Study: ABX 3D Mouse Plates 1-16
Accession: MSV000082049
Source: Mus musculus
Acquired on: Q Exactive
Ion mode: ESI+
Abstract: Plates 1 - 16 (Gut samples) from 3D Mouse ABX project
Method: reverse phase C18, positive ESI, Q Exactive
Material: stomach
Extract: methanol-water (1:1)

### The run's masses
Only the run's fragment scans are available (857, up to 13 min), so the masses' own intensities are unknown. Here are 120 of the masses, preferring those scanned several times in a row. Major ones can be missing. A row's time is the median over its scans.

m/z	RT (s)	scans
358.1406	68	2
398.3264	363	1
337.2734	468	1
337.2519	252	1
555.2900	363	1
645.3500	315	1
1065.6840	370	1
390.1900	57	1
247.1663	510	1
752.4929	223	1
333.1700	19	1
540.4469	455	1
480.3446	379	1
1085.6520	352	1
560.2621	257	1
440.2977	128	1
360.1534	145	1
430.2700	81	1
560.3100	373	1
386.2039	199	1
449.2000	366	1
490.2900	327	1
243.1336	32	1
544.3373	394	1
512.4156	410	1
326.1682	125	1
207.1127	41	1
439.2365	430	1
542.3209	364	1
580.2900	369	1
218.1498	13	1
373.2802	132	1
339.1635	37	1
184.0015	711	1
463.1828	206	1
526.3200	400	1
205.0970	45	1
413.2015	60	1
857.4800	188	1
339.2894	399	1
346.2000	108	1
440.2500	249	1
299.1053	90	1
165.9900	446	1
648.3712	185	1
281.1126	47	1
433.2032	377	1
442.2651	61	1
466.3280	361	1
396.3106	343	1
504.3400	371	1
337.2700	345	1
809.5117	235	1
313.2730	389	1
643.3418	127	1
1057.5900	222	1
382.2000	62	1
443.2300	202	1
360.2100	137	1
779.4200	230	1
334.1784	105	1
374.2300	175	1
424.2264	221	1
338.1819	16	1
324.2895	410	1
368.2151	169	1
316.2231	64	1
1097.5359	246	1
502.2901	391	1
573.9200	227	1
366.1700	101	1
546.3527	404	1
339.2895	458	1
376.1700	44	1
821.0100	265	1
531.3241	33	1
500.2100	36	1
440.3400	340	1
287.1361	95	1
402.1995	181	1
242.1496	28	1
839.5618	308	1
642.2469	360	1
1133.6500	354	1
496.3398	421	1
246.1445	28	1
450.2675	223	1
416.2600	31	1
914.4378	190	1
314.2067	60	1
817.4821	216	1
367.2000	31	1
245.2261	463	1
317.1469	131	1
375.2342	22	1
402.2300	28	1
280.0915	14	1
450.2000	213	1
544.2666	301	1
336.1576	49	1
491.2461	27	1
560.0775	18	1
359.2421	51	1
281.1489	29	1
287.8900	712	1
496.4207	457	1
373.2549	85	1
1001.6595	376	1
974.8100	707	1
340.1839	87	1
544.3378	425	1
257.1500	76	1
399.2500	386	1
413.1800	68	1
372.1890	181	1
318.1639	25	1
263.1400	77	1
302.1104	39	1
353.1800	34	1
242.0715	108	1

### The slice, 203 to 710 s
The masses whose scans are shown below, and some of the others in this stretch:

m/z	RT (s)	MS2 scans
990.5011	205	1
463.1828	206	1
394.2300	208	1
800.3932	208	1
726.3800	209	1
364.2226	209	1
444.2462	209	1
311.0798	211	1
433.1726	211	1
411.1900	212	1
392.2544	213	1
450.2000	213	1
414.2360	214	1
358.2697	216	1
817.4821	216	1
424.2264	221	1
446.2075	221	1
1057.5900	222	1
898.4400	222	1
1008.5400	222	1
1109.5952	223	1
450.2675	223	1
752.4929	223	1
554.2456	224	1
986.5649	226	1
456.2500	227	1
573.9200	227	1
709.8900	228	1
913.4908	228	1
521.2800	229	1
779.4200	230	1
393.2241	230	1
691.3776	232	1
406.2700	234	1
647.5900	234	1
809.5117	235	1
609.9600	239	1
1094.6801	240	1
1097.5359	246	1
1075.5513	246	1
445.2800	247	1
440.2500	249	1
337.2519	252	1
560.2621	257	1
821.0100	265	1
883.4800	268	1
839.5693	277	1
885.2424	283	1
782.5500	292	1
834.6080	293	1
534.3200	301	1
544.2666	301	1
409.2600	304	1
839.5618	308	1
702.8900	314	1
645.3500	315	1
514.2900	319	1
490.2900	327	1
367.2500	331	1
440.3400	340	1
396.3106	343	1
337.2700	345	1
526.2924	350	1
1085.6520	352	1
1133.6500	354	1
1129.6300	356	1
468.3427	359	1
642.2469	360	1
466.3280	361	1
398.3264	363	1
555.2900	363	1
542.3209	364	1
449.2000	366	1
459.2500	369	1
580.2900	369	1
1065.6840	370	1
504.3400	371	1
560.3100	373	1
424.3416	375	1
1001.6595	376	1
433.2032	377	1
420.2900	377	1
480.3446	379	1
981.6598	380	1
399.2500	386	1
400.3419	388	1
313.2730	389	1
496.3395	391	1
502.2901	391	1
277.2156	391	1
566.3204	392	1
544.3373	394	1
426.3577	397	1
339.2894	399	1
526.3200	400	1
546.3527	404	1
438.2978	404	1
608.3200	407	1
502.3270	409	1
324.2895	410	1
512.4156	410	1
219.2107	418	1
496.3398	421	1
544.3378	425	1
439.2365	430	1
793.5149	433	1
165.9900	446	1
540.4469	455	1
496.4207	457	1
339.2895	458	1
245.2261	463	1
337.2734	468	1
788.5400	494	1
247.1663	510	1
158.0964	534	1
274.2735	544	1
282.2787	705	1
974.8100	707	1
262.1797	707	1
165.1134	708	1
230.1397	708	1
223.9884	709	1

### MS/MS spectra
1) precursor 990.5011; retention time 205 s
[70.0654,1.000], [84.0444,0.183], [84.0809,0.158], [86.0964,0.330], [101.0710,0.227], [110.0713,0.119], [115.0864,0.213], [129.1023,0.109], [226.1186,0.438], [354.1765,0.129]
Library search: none. No formula scored well. Low-mass fragments fit 115.0864 C5H11N2O+, 110.0713 C5H8N3+, 101.0710 C4H9N2O+, 86.0964 C5H12N+, 84.0809 C5H10N+, 84.0444 C4H6NO+, 70.0654 C4H8N+. Often a marker: 86.0964 (leucine or isoleucine immonium), 84.0809 (lysine or pipecolate immonium), 84.0444 (glutamate or glutamine fragment); isomers are possible.

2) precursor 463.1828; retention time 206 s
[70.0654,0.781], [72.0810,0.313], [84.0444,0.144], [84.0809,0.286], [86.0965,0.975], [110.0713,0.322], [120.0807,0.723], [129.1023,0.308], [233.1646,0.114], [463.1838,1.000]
Tentatively Diferuloyl putrescine, COc1cc(C=CC(=O)NCCCCNC(=O)C=Cc2ccc(O)c(OC)c2)ccc1O (C24H28N2O6, [M+Na]+).
Possible structures for C24H28N2O6 [M+Na]+ (probability): Diferuloyl putrescine, COc1cc(C=CC(=O)NCCCCNC(=O)C=Cc2ccc(O)c(OC)c2)ccc1O: 65%; COc1ccc(C=CC(=O)NCCCCNC(=O)C=Cc2ccc(OC)c(O)c2)cc1O: 5%; something else: 30%
Fragment ions: 463.1838: precursor; 233.1646: C14H21N2O+; 86.0965: C5H12N+; 84.0809: C5H10N+; 84.0444: C4H6NO+; 72.0810: C4H10N+; 70.0654: C4H8N+

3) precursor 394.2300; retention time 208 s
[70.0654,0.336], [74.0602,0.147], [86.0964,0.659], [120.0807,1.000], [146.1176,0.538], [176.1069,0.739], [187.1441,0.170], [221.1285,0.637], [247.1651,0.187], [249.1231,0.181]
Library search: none. No formula scored well. Low-mass fragments fit 146.1176 C7H16NO2+, 86.0964 C5H12N+, 74.0602 C3H8NO+, 70.0654 C4H8N+. Often a marker: 86.0964 (leucine or isoleucine immonium), 70.0654 (proline immonium); isomers are possible.

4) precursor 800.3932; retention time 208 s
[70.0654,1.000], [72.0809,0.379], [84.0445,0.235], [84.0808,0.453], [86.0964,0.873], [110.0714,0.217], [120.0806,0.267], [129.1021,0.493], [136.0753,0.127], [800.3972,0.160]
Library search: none. No formula scored well. Low-mass fragments fit 110.0714 C5H8N3+, 86.0964 C5H12N+, 84.0808 C5H10N+, 84.0445 C4H6NO+, 72.0809 C4H10N+, 70.0654 C4H8N+. Often a marker: 110.0714 (histidine immonium), 86.0964 (leucine or isoleucine immonium), 84.0808 (lysine or pipecolate immonium); isomers are possible.

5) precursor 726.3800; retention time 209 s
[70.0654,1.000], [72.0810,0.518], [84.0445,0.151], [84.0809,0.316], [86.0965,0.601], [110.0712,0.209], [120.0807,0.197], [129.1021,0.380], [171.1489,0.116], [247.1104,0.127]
C34H53N7NaO9+; most likely C34H53N7O9 as [M+Na]+. No structure assigned. This ion alone may not settle the call.
Fragment ions: 247.1104: C16H13N3+•; 171.1489: C9H19N2O+; 110.0712: C5H8N3+; 86.0965: C5H12N+; 84.0809: C5H10N+; 84.0445: C4H6NO+; 72.0810: C4H10N+; 70.0654: C4H8N+

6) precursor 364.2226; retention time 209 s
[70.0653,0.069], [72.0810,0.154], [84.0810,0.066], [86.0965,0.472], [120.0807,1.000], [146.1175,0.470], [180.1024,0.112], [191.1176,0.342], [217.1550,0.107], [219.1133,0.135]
C19H30N3O4+; most likely C19H29N3O4 as [M+H]+. No structure assigned.
Possible structures for C19H29N3O4 [M+H]+ (probability): COC(=O)C(CC(C)C)NC(=O)C(Cc1ccccc1)NC(=O)C(C)N (in silico): 14%; something else: 86%
Fragment ions: 219.1133: C12H15N2O2+ (loss of C7H15NO2); 217.1550: C10H21N2O3+ (loss of C9H9NO); 191.1176: C11H15N2O+ (loss of C8H15NO3); 180.1024: C10H14NO2+ (loss of C9H16N2O2); 146.1175: C7H16NO2+; 86.0965: C5H12N+; 84.0810: C5H10N+; 72.0810: C4H10N+; 70.0653: C4H8N+

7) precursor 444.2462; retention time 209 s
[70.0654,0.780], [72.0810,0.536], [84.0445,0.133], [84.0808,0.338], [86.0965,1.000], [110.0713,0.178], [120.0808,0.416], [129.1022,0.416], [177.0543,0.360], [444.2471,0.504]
Ion formula probably C22H35N3NaO5+. This ion alone may not settle the call.
Fragment ions: 444.2471: precursor; 177.0543: C10H9O3+; 110.0713: C5H8N3+; 86.0965: C5H12N+; 84.0808: C5H10N+; 84.0445: C4H6NO+; 72.0810: C4H10N+; 70.0654: C4H8N+

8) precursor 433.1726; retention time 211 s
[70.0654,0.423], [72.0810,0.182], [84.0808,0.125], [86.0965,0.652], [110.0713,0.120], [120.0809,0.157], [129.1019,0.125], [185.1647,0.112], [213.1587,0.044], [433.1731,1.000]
Ion formula probably C23H26N2NaO5+.
Fragment ions: 433.1731: precursor; 86.0965: C5H12N+; 84.0808: C5H10N+; 72.0810: C4H10N+; 70.0654: C4H8N+

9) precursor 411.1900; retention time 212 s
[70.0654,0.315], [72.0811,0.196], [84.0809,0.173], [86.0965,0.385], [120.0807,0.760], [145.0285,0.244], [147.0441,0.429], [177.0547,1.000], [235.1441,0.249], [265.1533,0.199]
Tentatively COc1cc(C=CC(=O)NCCCCNC(=O)C=Cc2ccc(O)cc2)ccc1O (C23H26N2O5, [M+H]+). Likely class: Cinnamic acids and derivatives.
Possible structures for C23H26N2O5 [M+H]+ (probability): COc1cc(C=CC(=O)NCCCCNC(=O)C=Cc2ccc(O)cc2)ccc1O: 60%; Coumaroyl feruloylputrescine, COc1cc(C=CC(=O)N(CCCCN)C(=O)C=Cc2ccc(O)cc2)ccc1O: 9%; something else: 31%
Fragment ions: 235.1441: C13H19N2O2+ (loss of C10H8O3); 177.0547: C10H9O3+; 147.0441: C9H7O2+; 145.0285: C9H5O2+; 86.0965: C5H12N+; 84.0809: C5H10N+; 72.0811: C4H10N+; 70.0654: C4H8N+

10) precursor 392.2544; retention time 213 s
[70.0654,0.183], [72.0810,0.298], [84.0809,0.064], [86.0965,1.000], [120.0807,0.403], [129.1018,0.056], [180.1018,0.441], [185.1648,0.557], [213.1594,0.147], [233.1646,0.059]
C21H34N3O4+; most likely C21H33N3O4 as [M+H]+. No structure assigned.
Fragment ions: 233.1646: C14H21N2O+ (loss of C7H13NO3); 213.1594: C11H21N2O2+ (loss of C10H13NO2); 185.1648: C10H21N2O+; 180.1018: C10H14NO2+; 86.0965: C5H12N+; 84.0809: C5H10N+; 72.0810: C4H10N+; 70.0654: C4H8N+

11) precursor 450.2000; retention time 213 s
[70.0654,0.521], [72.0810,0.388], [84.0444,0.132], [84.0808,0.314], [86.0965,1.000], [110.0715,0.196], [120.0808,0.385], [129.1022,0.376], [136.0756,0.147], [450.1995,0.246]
Ion formula probably C23H29N3NaO5+. This ion alone may not settle the call.
Fragment ions: 450.1995: precursor; 136.0756: C8H10NO+; 110.0715: C5H8N3+; 86.0965: C5H12N+; 84.0808: C5H10N+; 84.0444: C4H6NO+; 72.0810: C4H10N+; 70.0654: C4H8N+

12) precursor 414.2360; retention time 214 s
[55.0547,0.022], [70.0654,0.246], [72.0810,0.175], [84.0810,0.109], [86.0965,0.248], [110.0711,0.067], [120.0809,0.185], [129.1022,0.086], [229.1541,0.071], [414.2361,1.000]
Elutes with scan 10, and the two masses fit one molecule, C21H33N3O4, as [M+H]+ there and [M+Na]+ here. Going by this scan only: Ion formula probably C18H32N5O6+. May be an in-source fragment.
Fragment ions: 414.2361: precursor; 229.1541: C11H21N2O3+ (loss of C7H11N3O3); 110.0711: C5H8N3+; 86.0965: C5H12N+; 84.0810: C5H10N+; 72.0810: C4H10N+; 70.0654: C4H8N+; 55.0547: C4H7+

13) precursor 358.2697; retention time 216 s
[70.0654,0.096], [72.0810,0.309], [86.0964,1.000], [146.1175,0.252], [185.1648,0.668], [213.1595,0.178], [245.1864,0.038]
C18H36N3O4+; most likely C18H35N3O4 as [M+H]+. No structure assigned. Likely class: Polypeptides.
Fragment ions: 213.1595: C11H21N2O2+ (loss of C7H15NO2); 185.1648: C10H21N2O+ (loss of C8H15NO3); 146.1175: C7H16NO2+; 86.0964: C5H12N+; 72.0810: C4H10N+; 70.0654: C4H8N+

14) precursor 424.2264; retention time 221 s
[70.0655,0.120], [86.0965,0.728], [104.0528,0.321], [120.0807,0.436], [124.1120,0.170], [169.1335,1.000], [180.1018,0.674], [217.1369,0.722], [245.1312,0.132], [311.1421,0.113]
C21H34N3O4S+; most likely C21H33N3O4S as [M+H]+. No structure assigned.
Fragment ions: 311.1421: C15H23N2O3S+ (loss of C6H11NO); 245.1312: C11H21N2O2S+ (loss of C10H13NO2); 217.1369: C10H21N2OS+; 180.1018: C10H14NO2+; 169.1335: C9H17N2O+; 124.1120: C8H14N+; 104.0528: C4H10NS+; 86.0965: C5H12N+; 70.0655: C4H8N+

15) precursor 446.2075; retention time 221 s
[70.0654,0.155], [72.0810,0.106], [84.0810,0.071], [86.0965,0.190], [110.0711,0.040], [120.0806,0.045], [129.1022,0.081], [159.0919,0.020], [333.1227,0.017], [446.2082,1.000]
Comes out with scan 14, and the two masses fit one molecule, C21H33N3O4S, as [M+H]+ there and [M+Na]+ here. The ion is then C21H33N3NaO4S+.
Fragment ions: 446.2082: precursor; 159.0919: C10H11N2+; 110.0711: C5H8N3+; 86.0965: C5H12N+; 84.0810: C5H10N+; 72.0810: C4H10N+; 70.0654: C4H8N+

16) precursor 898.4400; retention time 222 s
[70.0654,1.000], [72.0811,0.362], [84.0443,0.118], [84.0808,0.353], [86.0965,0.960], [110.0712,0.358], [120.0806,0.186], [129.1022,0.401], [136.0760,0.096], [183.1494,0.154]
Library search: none. No formula scored well. Low-mass fragments fit 136.0760 C8H10NO+, 110.0712 C5H8N3+, 86.0965 C5H12N+, 84.0808 C5H10N+, 84.0443 C4H6NO+, 72.0811 C4H10N+, 70.0654 C4H8N+. Often a marker: 110.0712 (histidine immonium), 86.0965 (leucine or isoleucine immonium), 84.0808 (lysine or pipecolate immonium); isomers are possible.

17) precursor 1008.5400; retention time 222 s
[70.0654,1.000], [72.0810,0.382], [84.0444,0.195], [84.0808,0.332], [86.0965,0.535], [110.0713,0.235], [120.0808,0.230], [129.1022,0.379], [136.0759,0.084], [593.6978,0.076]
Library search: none. No formula scored well. Low-mass fragments fit 136.0759 C8H10NO+, 110.0713 C5H8N3+, 86.0965 C5H12N+, 84.0808 C5H10N+, 84.0444 C4H6NO+, 72.0810 C4H10N+, 70.0654 C4H8N+. Often a marker: 110.0713 (histidine immonium), 86.0965 (leucine or isoleucine immonium), 84.0808 (lysine or pipecolate immonium); isomers are possible.

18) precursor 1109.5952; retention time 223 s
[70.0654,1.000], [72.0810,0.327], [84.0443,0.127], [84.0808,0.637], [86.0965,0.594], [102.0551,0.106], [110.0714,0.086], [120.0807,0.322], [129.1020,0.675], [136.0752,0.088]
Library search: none. No formula scored well. Low-mass fragments fit 110.0714 C5H8N3+, 102.0551 C4H8NO2+, 86.0965 C5H12N+, 84.0808 C5H10N+, 84.0443 C4H6NO+, 72.0810 C4H10N+, 70.0654 C4H8N+. Often a marker: 86.0965 (leucine or isoleucine immonium), 84.0808 (lysine or pipecolate immonium), 70.0654 (proline immonium); isomers are possible.

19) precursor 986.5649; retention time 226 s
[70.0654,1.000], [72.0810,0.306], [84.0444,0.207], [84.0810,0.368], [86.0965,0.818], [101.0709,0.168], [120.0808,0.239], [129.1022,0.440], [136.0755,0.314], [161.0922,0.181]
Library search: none. No formula scored well. Low-mass fragments fit 161.0922 C6H13N2O3+, 136.0755 C8H10NO+, 101.0709 C4H9N2O+, 86.0965 C5H12N+, 84.0810 C5H10N+, 84.0444 C4H6NO+, 72.0810 C4H10N+, 70.0654 C4H8N+. Often a marker: 136.0755 (tyrosine immonium), 86.0965 (leucine or isoleucine immonium), 84.0810 (lysine or pipecolate immonium); isomers are possible.

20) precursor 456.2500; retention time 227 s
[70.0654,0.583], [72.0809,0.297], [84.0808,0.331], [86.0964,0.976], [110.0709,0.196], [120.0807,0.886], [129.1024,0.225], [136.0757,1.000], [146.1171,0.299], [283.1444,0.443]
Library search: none. No formula scored well. Low-mass fragments fit 136.0757 C8H10NO+, 110.0709 C5H8N3+, 86.0964 C5H12N+, 84.0808 C5H10N+, 72.0809 C4H10N+, 70.0654 C4H8N+. Often a marker: 136.0757 (tyrosine immonium), 110.0709 (histidine immonium), 86.0964 (leucine or isoleucine immonium); isomers are possible.

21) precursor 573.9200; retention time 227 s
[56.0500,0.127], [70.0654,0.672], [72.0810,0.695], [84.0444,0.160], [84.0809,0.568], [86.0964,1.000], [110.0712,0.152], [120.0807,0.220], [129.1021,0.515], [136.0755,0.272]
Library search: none. No formula scored well. Low-mass fragments fit 136.0755 C8H10NO+, 110.0712 C5H8N3+, 86.0964 C5H12N+, 84.0809 C5H10N+, 84.0444 C4H6NO+, 72.0810 C4H10N+, 70.0654 C4H8N+, 56.0500 C3H6N+. Often a marker: 136.0755 (tyrosine immonium), 110.0712 (histidine immonium), 86.0964 (leucine or isoleucine immonium); isomers are possible.

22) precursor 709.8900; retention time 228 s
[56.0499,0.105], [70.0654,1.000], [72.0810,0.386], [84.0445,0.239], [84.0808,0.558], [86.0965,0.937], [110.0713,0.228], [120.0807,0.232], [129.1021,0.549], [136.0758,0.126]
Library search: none. No formula scored well. Low-mass fragments fit 136.0758 C8H10NO+, 110.0713 C5H8N3+, 86.0965 C5H12N+, 84.0808 C5H10N+, 84.0445 C4H6NO+, 72.0810 C4H10N+, 70.0654 C4H8N+, 56.0499 C3H6N+. Often a marker: 110.0713 (histidine immonium), 86.0965 (leucine or isoleucine immonium), 84.0808 (lysine or pipecolate immonium); isomers are possible.

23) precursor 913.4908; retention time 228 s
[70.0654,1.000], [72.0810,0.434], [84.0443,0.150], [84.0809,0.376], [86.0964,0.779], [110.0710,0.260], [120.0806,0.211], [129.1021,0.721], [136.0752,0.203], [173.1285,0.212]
Ion formula probably C38H70N10NaO14+. This ion alone may not settle the call.
Fragment ions: 173.1285: C8H17N2O2+; 136.0752: C8H10NO+; 110.0710: C5H8N3+; 86.0964: C5H12N+; 84.0809: C5H10N+; 84.0443: C4H6NO+; 72.0810: C4H10N+; 70.0654: C4H8N+

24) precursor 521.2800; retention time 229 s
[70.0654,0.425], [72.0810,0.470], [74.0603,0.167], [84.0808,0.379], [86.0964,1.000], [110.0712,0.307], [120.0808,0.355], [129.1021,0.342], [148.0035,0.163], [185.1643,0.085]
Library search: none. No formula scored well. Low-mass fragments fit 110.0712 C5H8N3+, 86.0964 C5H12N+, 84.0808 C5H10N+, 74.0603 C3H8NO+, 72.0810 C4H10N+, 70.0654 C4H8N+. Often a marker: 110.0712 (histidine immonium), 86.0964 (leucine or isoleucine immonium), 84.0808 (lysine or pipecolate immonium); isomers are possible.

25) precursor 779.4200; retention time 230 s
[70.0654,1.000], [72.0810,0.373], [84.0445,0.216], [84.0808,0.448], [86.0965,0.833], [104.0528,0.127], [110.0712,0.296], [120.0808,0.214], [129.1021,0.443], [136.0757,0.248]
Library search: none. No formula scored well. Low-mass fragments fit 136.0757 C8H10NO+, 110.0712 C5H8N3+, 86.0965 C5H12N+, 84.0808 C5H10N+, 84.0445 C4H6NO+, 72.0810 C4H10N+, 70.0654 C4H8N+. Often a marker: 136.0757 (tyrosine immonium), 110.0712 (histidine immonium), 86.0965 (leucine or isoleucine immonium); isomers are possible.

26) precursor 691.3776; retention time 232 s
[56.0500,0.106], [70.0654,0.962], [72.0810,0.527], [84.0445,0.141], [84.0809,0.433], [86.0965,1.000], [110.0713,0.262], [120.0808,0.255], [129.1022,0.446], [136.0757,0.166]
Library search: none. No formula scored well. Low-mass fragments fit 136.0757 C8H10NO+, 110.0713 C5H8N3+, 86.0965 C5H12N+, 84.0809 C5H10N+, 84.0445 C4H6NO+, 72.0810 C4H10N+, 70.0654 C4H8N+, 56.0500 C3H6N+. Often a marker: 136.0757 (tyrosine immonium), 110.0713 (histidine immonium), 86.0965 (leucine or isoleucine immonium); isomers are possible.

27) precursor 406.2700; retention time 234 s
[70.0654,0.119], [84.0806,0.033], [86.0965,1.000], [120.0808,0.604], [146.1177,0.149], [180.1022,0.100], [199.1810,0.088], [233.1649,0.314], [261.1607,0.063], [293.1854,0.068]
C22H36N3O4+; most likely C22H35N3O4 as [M+H]+. No structure assigned. Likely class: Polypeptides.
Fragment ions: 293.1854: C16H25N2O3+ (loss of C6H11NO); 261.1607: C15H21N2O2+ (loss of C7H15NO2); 233.1649: C14H21N2O+ (loss of C8H15NO3); 199.1810: C11H23N2O+; 180.1022: C10H14NO2+; 146.1177: C7H16NO2+; 86.0965: C5H12N+; 70.0654: C4H8N+

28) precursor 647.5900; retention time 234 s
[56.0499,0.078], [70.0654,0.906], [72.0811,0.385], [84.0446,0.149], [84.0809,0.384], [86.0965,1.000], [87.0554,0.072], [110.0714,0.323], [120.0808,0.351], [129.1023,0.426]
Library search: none. No formula scored well. Low-mass fragments fit 110.0714 C5H8N3+, 87.0554 C3H7N2O+, 86.0965 C5H12N+, 84.0809 C5H10N+, 84.0446 C4H6NO+, 72.0811 C4H10N+, 70.0654 C4H8N+, 56.0499 C3H6N+. Often a marker: 110.0714 (histidine immonium), 86.0965 (leucine or isoleucine immonium), 84.0809 (lysine or pipecolate immonium); isomers are possible.

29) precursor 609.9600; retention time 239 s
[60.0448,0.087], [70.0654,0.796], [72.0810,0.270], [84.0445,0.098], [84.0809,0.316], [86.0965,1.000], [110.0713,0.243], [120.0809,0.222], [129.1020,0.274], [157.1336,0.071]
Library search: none. No formula scored well. Low-mass fragments fit 157.1336 C8H17N2O+, 110.0713 C5H8N3+, 86.0965 C5H12N+, 84.0809 C5H10N+, 84.0445 C4H6NO+, 72.0810 C4H10N+, 70.0654 C4H8N+, 60.0448 C2H6NO+. Often a marker: 110.0713 (histidine immonium), 86.0965 (leucine or isoleucine immonium), 84.0809 (lysine or pipecolate immonium); isomers are possible.

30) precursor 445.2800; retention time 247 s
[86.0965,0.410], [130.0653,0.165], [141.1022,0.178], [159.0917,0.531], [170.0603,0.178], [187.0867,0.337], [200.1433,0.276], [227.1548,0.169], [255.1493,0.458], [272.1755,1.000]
C24H37N4O4+; most likely C24H36N4O4 as [M+H]+. No structure assigned.
Fragment ions: 272.1755: C16H22N3O+ (loss of C8H15NO3); 255.1493: C16H19N2O+ (loss of C8H18N2O3); 227.1548: C15H19N2+; 200.1433: C14H18N+; 187.0867: C11H11N2O+; 170.0603: C11H8NO+; 159.0917: C10H11N2+; 141.1022: C7H13N2O+; 130.0653: C9H8N+; 86.0965: C5H12N+

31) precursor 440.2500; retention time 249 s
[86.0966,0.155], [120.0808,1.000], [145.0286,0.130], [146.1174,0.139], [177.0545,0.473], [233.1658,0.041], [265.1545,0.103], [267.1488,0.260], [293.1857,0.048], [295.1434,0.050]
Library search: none. No formula scored well. Low-mass fragments fit 146.1174 C7H16NO2+, 86.0966 C5H12N+. Often a marker: 86.0966 (leucine or isoleucine immonium); isomers are possible.

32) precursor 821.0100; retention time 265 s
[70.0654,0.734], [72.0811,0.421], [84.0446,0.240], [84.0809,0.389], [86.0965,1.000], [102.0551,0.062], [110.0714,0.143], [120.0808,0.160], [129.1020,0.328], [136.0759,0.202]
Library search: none. No formula scored well. Low-mass fragments fit 136.0759 C8H10NO+, 110.0714 C5H8N3+, 102.0551 C4H8NO2+, 86.0965 C5H12N+, 84.0809 C5H10N+, 84.0446 C4H6NO+, 72.0811 C4H10N+, 70.0654 C4H8N+. Often a marker: 136.0759 (tyrosine immonium), 86.0965 (leucine or isoleucine immonium), 84.0809 (lysine or pipecolate immonium); isomers are possible.

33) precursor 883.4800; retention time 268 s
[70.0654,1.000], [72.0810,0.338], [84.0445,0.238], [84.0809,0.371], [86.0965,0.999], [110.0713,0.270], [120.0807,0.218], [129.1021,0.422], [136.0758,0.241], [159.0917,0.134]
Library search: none. No formula scored well. Low-mass fragments fit 159.0917 C10H11N2+, 136.0758 C8H10NO+, 110.0713 C5H8N3+, 86.0965 C5H12N+, 84.0809 C5H10N+, 84.0445 C4H6NO+, 72.0810 C4H10N+, 70.0654 C4H8N+. Often a marker: 136.0758 (tyrosine immonium), 110.0713 (histidine immonium), 86.0965 (leucine or isoleucine immonium); isomers are possible.

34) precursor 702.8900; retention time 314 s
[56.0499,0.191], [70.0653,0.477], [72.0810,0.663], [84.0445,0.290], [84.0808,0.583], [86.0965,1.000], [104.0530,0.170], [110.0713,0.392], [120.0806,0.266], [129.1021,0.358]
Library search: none. No formula scored well. Low-mass fragments fit 110.0713 C5H8N3+, 86.0965 C5H12N+, 84.0808 C5H10N+, 84.0445 C4H6NO+, 72.0810 C4H10N+, 70.0653 C4H8N+, 56.0499 C3H6N+. Often a marker: 110.0713 (histidine immonium), 86.0965 (leucine or isoleucine immonium), 84.0808 (lysine or pipecolate immonium); isomers are possible.

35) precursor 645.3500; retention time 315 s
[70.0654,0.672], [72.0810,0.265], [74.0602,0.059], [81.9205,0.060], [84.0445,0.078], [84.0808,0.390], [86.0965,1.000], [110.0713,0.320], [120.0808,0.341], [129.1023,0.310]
Ion formula probably C36H50N2NaO7+. This ion alone may not settle the call.
Fragment ions: 86.0965: C5H12N+; 84.0808: C5H10N+; 84.0445: C4H6NO+; 74.0602: C3H8NO+; 72.0810: C4H10N+; 70.0654: C4H8N+

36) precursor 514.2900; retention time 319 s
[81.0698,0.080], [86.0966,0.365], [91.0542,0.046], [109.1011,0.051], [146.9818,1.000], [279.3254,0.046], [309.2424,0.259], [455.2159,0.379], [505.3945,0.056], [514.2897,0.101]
[M+Na]+ of LPC 16:2, C24H46NO7P.
Fragment ions: 514.2897: precursor; 455.2159: C21H37NaO7P+ (loss of C3H9N); 309.2424: C19H33O3+; 146.9818: C2H5NaO4P+; 109.1011: C8H13+; 91.0542: C7H7+; 86.0966: C5H12N+; 81.0698: C6H9+

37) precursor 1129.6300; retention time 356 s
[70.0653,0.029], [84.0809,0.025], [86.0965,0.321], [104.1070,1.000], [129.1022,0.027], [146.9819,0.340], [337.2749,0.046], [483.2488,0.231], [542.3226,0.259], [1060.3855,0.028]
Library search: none. No formula scored well. Low-mass fragments fit 104.1070 C5H14NO+, 86.0965 C5H12N+. Often a marker: 104.1070 (choline), 86.0965 (leucine or isoleucine immonium); isomers are possible.

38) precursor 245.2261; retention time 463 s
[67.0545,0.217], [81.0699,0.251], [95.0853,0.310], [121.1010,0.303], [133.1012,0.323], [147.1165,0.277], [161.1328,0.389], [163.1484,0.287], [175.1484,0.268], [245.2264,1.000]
Ion formula C18H29+; adduct and structure open. May be an in-source fragment.
Fragment ions: 245.2264: precursor; 175.1484: C13H19+ (loss of C5H10); 163.1484: C12H19+ (loss of C6H10); 161.1328: C12H17+ (loss of C6H12); 147.1165: C11H15+ (loss of C7H14); 133.1012: C10H13+ (loss of C8H16); 121.1010: C9H13+ (loss of C9H16); 95.0853: C7H11+ (loss of C11H18); 81.0699: C6H9+ (loss of C12H20); 67.0545: C5H7+ (loss of C13H22)

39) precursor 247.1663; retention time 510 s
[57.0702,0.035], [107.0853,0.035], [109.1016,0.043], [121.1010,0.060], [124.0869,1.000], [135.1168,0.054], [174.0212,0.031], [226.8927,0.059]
Ion formula C12H19N6+; adduct and structure open.
Fragment ions: 124.0869: C6H10N3+ (loss of C6H9N3); 109.1016: C8H13+ (loss of C4H6N6)

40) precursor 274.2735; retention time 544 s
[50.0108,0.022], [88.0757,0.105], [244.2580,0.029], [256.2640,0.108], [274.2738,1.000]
C16H36NO2+; most likely C16H35NO2 as [M+H]+. No structure assigned.
Possible structures (probability): Lauryldiethanolamine, CCCCCCCCCCCCN(CCO)CCO as [M+H]+: 44%; Palmitic acid, CCCCCCCCCCCCCCCC(=O)O as [M+NH4]+: 3%; something else: 53%
Fragment ions: 274.2738: precursor; 256.2640: C16H34NO+ (loss of H2O); 88.0757: C4H10NO+ (loss of C12H26O)

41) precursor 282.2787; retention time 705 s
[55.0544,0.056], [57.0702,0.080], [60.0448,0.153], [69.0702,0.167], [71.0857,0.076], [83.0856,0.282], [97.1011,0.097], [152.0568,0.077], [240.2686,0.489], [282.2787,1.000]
Ion formula C18H36NO+; adduct and structure open.
Possible structures (probability): N-[(E)-hexadec-2-enyl]acetamide, CCCCCCCCCCCCCC=CCNC(C)=O as [M+H]+: 44%; N-[(2S,3R)-3-hydroxyhexadecan-2-yl]acetamide, CCCCCCCCCCCCCC(O)C(C)NC(C)=O as [M+H-H2O]+: 8%; something else: 48%
Fragment ions: 282.2787: precursor; 240.2686: C16H34N+ (loss of C2H2O); 97.1011: C7H13+ (loss of C11H23NO); 83.0856: C6H11+ (loss of C12H25NO); 71.0857: C5H11+; 69.0702: C5H9+; 60.0448: C2H6NO+; 57.0702: C4H9+; 55.0544: C4H7+

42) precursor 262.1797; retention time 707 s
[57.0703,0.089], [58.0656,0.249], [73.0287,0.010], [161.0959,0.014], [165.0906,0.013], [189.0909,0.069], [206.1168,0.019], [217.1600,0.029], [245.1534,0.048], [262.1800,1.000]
Ion formula C16H24NO2+; adduct and structure open.
Fragment ions: 262.1800: precursor; 245.1534: C16H21O2+ (loss of NH3); 206.1168: C12H16NO2+ (loss of C4H8); 189.0909: C12H13O2+ (loss of C4H11N); 165.0906: C10H13O2+ (loss of C6H11N); 161.0959: C11H13O+ (loss of C5H11NO); 73.0287: C3H5O2+ (loss of C13H19N); 58.0656: C3H8N+; 57.0703: C4H9+

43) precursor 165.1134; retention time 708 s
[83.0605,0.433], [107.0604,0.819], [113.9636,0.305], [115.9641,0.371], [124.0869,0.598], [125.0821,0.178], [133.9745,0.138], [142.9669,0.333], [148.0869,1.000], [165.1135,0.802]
Ion formula C8H13N4+; adduct and structure open.
Fragment ions: 165.1135: precursor; 148.0869: C8H10N3+ (loss of NH3); 125.0821: C5H9N4+ (loss of C3H4); 124.0869: C6H10N3+ (loss of C2H3N); 107.0604: C6H7N2+ (loss of C2H6N2); 83.0605: C4H7N2+ (loss of C4H6N2)

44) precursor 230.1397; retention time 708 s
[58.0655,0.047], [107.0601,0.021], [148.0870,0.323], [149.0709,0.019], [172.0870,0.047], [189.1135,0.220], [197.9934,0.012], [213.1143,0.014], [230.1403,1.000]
Ion formula C12H16N5+; adduct and structure open. Likely class: Diazines.
Fragment ions: 230.1403: precursor; 213.1143: C12H13N4+ (loss of NH3); 189.1135: C10H13N4+ (loss of C2H3N); 172.0870: C10H10N3+ (loss of C2H6N2); 148.0870: C8H10N3+ (loss of C4H6N2); 107.0601: C6H7N2+ (loss of C6H9N3); 58.0655: C3H8N+ (loss of C9H8N4)

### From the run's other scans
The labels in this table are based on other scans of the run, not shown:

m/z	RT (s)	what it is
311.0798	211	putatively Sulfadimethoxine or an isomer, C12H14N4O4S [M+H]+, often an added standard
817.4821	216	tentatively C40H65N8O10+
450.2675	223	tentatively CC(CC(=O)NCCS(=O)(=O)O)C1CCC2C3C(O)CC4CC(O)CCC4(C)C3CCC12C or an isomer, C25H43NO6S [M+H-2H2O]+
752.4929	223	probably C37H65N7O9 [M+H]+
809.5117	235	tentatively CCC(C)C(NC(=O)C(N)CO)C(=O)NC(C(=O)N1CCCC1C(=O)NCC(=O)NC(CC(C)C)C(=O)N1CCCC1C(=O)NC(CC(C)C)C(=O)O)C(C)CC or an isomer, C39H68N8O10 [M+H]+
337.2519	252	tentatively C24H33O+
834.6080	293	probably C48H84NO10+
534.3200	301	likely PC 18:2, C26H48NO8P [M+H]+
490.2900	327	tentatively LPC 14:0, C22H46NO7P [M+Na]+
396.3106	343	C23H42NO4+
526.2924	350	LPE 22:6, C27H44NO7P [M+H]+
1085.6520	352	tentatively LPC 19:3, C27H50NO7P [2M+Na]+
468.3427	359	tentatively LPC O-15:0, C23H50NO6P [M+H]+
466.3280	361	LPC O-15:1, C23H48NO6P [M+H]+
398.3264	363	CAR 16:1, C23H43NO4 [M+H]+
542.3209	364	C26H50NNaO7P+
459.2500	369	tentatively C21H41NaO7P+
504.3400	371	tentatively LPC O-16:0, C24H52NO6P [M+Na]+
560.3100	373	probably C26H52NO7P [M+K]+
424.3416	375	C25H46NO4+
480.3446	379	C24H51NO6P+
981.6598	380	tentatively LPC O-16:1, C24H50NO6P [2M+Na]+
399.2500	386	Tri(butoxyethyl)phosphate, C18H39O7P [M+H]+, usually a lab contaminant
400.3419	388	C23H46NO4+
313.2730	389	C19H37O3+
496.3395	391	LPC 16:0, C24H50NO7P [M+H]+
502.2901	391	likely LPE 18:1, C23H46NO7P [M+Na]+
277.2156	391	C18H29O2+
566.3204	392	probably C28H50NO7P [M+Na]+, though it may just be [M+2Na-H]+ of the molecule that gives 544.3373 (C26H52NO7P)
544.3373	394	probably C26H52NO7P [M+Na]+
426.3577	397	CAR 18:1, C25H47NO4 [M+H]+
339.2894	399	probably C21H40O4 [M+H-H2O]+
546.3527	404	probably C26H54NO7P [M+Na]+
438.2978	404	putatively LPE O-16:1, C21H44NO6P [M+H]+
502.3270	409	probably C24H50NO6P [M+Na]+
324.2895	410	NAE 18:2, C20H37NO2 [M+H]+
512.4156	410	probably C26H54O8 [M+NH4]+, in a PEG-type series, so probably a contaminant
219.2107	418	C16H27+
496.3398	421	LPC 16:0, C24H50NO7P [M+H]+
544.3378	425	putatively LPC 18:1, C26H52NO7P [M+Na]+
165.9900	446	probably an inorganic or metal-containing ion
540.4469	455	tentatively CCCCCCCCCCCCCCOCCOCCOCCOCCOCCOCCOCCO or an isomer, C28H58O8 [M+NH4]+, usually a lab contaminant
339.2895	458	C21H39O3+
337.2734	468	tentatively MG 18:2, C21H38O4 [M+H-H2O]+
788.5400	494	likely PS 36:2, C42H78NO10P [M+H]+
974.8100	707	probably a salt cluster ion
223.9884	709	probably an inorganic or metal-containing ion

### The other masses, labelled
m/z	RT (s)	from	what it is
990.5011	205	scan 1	unknown
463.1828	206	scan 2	tentatively Diferuloyl putrescine, C24H28N2O6 [M+Na]+
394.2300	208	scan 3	unknown
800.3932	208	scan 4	unknown
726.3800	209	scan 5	probably C34H53N7O9 [M+Na]+
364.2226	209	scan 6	probably C19H29N3O4 [M+H]+
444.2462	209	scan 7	tentatively C22H35N3NaO5+
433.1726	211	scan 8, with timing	probably [M+Na]+ of the molecule that gives 411.1900 (C23H26N2O5)
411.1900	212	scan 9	tentatively COc1cc(C=CC(=O)NCCCCNC(=O)C=Cc2ccc(O)cc2)ccc1O, C23H26N2O5 [M+H]+
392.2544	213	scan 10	probably C21H33N3O4 [M+H]+
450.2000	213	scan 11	tentatively C23H29N3NaO5+
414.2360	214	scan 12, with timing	tentatively C18H32N5O6+, though it may just be [M+Na]+ of the molecule that gives 392.2544 (C21H33N3O4)
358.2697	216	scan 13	probably C18H35N3O4 [M+H]+
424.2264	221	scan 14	probably C21H33N3O4S [M+H]+
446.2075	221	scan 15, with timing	probably [M+Na]+ of the molecule that gives 424.2264 (C21H33N3O4S)
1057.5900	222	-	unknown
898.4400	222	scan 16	unknown
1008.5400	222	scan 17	unknown
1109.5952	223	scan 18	unknown
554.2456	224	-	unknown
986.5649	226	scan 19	unknown
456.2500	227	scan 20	unknown
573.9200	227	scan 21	unknown
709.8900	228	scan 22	unknown
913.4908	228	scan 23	tentatively C38H70N10NaO14+
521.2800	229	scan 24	unknown
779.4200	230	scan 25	unknown
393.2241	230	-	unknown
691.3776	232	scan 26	unknown
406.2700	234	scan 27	probably C22H35N3O4 [M+H]+
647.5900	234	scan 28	unknown
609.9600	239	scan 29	unknown
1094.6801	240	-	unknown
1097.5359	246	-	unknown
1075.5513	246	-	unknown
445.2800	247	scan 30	probably C24H36N4O4 [M+H]+
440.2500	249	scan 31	unknown
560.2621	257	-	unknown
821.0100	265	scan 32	unknown
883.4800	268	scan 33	unknown
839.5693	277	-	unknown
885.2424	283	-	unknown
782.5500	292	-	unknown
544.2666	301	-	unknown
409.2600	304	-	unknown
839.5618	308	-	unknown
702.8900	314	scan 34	unknown
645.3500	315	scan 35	tentatively C36H50N2NaO7+
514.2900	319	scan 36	LPC 16:2, C24H46NO7P [M+Na]+
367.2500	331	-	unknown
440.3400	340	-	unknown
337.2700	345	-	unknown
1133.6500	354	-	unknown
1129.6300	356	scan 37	unknown
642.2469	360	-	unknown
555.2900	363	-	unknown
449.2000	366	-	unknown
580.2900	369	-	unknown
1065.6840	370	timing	probably [2M+Na]+ of the molecule that gives 560.3100 (C26H52NO7P)
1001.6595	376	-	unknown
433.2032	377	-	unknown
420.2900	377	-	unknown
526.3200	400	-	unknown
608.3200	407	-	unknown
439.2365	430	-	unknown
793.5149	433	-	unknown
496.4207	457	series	likely a PEG-type polymer or detergent, one of a series with steps of C2H4O
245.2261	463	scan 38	C18H29+
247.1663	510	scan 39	C12H19N6+
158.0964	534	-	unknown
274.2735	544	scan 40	probably C16H35NO2 [M+H]+
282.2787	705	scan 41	C18H36NO+
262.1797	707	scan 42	C16H24NO2+
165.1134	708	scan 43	C8H13N4+
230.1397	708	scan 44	C12H16N5+

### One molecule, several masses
- At 212 s, 2 masses probably come from one molecule, tentatively COc1cc(C=CC(=O)NCCCCNC(=O)C=Cc2ccc(O)cc2)ccc1O (C23H26N2O5): 411.1900 [M+H]+ and 433.1726 [M+Na]+.
- At 221 s, 2 masses probably come from one molecule, C21H33N3O4S: 424.2264 [M+H]+ and 446.2075 [M+Na]+.
- At 373 s, 2 masses probably come from one molecule, C26H52NO7P: 560.3100 [M+K]+ and 1065.6840 [2M+Na]+.